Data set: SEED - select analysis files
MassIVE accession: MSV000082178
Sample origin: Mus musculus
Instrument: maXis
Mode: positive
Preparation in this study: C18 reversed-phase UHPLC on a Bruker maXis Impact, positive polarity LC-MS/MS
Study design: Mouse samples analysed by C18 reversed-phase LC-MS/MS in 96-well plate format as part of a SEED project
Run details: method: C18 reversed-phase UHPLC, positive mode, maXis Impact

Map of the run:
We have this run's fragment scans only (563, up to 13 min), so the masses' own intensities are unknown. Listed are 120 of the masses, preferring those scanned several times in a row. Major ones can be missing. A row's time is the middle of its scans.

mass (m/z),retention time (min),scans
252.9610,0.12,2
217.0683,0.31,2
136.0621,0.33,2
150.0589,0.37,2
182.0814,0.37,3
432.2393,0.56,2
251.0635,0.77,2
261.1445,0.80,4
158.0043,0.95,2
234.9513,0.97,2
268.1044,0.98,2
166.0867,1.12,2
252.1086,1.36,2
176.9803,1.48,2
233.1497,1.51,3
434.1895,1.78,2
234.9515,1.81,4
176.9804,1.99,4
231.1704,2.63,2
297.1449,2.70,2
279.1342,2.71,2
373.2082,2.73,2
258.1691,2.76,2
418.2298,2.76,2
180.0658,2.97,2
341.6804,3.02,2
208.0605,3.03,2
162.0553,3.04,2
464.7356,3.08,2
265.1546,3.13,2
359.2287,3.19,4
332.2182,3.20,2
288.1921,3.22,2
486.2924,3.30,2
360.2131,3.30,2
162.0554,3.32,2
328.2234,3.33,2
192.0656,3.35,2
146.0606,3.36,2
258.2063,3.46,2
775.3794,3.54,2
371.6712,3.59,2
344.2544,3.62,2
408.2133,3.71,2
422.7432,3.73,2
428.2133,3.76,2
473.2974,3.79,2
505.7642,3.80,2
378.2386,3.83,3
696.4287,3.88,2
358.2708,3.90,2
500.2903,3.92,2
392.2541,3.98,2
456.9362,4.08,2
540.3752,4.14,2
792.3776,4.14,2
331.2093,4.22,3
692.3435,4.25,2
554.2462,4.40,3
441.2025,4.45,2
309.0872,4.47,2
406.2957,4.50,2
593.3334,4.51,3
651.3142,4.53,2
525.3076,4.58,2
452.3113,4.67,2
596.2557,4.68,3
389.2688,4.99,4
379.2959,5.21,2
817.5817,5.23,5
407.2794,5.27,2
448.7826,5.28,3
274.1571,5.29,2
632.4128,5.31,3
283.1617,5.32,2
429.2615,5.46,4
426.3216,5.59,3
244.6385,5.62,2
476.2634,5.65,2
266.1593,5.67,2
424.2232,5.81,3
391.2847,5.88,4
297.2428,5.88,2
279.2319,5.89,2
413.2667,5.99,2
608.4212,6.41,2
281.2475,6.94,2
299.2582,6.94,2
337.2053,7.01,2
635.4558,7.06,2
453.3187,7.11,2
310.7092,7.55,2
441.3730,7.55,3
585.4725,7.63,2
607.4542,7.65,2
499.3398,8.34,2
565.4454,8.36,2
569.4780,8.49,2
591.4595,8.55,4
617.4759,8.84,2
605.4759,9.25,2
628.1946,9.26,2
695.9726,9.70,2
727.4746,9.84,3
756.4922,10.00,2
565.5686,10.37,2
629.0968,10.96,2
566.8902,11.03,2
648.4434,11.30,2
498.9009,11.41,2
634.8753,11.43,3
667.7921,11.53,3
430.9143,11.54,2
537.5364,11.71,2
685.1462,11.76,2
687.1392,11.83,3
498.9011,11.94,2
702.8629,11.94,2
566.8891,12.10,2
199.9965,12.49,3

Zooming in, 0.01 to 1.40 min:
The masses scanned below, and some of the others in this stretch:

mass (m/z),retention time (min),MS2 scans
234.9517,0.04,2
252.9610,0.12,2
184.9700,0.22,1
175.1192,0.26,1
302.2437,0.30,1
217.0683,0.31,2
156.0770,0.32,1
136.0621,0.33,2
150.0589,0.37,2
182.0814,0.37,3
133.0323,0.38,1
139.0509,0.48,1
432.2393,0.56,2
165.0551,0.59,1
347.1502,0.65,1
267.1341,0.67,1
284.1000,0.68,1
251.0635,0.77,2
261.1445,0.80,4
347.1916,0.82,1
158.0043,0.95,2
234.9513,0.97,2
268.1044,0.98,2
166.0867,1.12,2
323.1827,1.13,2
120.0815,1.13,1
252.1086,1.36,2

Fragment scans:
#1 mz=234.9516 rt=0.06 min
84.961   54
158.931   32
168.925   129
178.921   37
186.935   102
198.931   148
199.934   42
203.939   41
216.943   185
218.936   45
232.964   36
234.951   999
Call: Likely inorganic or metal-containing ion. (p = 0.80)

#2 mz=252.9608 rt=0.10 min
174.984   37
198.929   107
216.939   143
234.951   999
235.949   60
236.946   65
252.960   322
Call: Likely inorganic or metal-containing ion. (p = 0.80)

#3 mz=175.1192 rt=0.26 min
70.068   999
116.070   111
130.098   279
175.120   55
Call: [M+H]+ of C6H14N4O2, probably Arginine, NC(N)=NCCCC(N)C(=O)O. Much of the strong signal is not assigned to this ion.

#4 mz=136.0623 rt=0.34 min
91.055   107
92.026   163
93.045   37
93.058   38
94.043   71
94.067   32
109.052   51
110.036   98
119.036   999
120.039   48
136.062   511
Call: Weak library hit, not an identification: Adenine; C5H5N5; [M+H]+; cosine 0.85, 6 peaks. Mass differences fit NH3 to 119.036.

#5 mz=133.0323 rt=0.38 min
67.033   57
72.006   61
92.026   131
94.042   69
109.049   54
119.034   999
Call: Unassigned.

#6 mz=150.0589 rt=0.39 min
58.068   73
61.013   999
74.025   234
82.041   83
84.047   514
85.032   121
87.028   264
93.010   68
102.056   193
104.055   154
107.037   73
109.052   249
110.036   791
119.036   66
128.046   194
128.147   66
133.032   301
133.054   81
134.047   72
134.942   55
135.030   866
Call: Ion formula C5H12NO2S+; adduct and structure open. Much of the strong signal is not assigned to this ion.

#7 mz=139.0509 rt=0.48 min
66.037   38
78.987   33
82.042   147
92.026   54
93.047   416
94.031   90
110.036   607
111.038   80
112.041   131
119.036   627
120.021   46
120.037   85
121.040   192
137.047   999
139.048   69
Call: Best ion formula, uncertain: C6H7N2O2+. This scan alone may not settle the call. Much of the strong signal is not assigned to this ion.

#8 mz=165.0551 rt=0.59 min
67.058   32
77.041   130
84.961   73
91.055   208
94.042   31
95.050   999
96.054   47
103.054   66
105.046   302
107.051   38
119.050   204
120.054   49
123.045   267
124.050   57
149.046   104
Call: Ion formula C9H9O3+; adduct and structure open. This scan alone may not settle the call.

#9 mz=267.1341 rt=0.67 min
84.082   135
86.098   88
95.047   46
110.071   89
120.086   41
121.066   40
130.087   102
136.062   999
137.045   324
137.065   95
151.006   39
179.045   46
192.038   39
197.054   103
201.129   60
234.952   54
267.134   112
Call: Ion formula C13H19N2O4+; adduct and structure open. (p = 0.94). Likely class: Carboxylic acids and derivatives. This scan alone may not settle the call.
Chance of each structure for C13H18N2O4 [M+H]+: 10% CC(=O)NC(CCCCn1ccc(=O)cc1)C(=O)O (in silico); 3% CC(=O)NC(CCCC[n+]1cccc(O)c1)C(=O)[O-] (in silico); 87% other

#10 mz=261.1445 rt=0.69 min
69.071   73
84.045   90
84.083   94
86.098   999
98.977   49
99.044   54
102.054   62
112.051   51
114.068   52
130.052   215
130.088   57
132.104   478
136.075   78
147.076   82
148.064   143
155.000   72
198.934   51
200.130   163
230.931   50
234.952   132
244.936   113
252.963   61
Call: Ion formula C11H21N2O5+; adduct and structure open. This scan alone may not settle the call. Much of the strong signal is not assigned to this ion.

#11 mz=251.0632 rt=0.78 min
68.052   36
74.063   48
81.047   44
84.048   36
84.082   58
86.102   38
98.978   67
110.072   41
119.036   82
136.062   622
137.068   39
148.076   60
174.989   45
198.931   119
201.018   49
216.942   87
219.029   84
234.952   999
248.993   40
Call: Unknown.

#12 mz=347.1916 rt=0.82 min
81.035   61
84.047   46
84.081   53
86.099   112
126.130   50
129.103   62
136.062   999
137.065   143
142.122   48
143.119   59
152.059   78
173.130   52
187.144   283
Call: Small ions: 136.062 C5H6N5+, 84.081 C5H10N+.

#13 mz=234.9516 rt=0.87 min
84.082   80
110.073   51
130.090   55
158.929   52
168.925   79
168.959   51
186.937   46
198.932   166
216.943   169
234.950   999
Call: Likely inorganic or metal-containing ion. (p = 0.80)

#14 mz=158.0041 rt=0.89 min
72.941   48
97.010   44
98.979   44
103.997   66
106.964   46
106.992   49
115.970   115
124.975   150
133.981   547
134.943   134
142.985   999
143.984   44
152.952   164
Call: Likely inorganic or metal-containing ion. (p = 0.80)

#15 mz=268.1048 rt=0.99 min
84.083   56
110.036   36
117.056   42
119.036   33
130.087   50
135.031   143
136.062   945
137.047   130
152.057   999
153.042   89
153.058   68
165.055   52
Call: Likely Adenosine, Nc1ncnc2c1ncn2C1OC(CO)C(O)C1O or a close isomer (C10H13N5O4, [M+H]+). (p = 0.81).
Chance of each structure for C10H13N5O4 [M+H]+: 40% Adenosine, Nc1ncnc2c1ncn2C1OC(CO)C(O)C1O; 60% other

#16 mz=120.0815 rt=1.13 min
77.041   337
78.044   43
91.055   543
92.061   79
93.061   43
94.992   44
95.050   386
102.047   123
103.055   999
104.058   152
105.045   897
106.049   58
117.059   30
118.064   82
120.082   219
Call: Mass differences fit NH3 to 103.055. Small ions: 103.055 C8H7+.

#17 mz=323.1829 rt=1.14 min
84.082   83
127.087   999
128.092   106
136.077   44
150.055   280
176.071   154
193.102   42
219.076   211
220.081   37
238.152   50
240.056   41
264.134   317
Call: Best ion formula, uncertain: C14H23N6O3+. (p = 0.58)

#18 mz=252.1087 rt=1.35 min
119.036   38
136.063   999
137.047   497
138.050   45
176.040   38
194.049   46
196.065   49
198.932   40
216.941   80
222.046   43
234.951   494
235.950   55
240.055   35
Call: Tentatively Deoxyadenosine, Nc1ncnc2c1ncn2C1CC(O)C(CO)O1 (C10H13N5O3, [M+H]+). (p = 0.62).
Chance of each structure for C10H13N5O3 [M+H]+: 62% Deoxyadenosine, Nc1ncnc2c1ncn2C1CC(O)C(CO)O1; 5% cordycepin, Nc1ncnc2c1ncn2C1OC(CO)CC1O; 4% 5'-deoxyadenosine, CC1OC(n2cnc3c(N)ncnc32)C(O)C1O; 29% other

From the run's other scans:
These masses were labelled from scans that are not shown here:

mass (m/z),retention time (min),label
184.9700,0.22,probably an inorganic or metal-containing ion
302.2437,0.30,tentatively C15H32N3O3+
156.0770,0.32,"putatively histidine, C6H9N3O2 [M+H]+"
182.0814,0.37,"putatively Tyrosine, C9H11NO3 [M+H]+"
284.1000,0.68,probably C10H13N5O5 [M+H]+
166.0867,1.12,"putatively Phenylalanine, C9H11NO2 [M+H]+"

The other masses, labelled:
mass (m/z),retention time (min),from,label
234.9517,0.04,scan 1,probably an inorganic or metal-containing ion
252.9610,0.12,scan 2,probably an inorganic or metal-containing ion
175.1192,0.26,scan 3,"likely Arginine, C6H14N4O2 [M+H]+ (the spectrum may be mixed)"
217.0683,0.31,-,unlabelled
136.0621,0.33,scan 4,unlabelled
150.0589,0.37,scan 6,probably C5H12NO2S+ (the spectrum may be mixed)
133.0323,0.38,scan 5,unlabelled
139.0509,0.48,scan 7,tentatively C6H7N2O2+ (the spectrum may be mixed)
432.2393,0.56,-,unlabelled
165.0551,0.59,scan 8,probably C9H9O3+
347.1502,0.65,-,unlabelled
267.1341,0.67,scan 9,probably C13H19N2O4+
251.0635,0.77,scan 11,unlabelled
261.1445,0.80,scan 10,probably C11H21N2O5+ (the spectrum may be mixed)
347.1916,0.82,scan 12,unlabelled
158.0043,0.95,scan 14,probably an inorganic or metal-containing ion
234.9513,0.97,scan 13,probably an inorganic or metal-containing ion
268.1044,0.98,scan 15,"likely Adenosine or an isomer, C10H13N5O4 [M+H]+"
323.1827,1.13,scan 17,tentatively C14H23N6O3+
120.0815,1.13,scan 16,unlabelled
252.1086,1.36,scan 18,"tentatively Deoxyadenosine, C10H13N5O3 [M+H]+"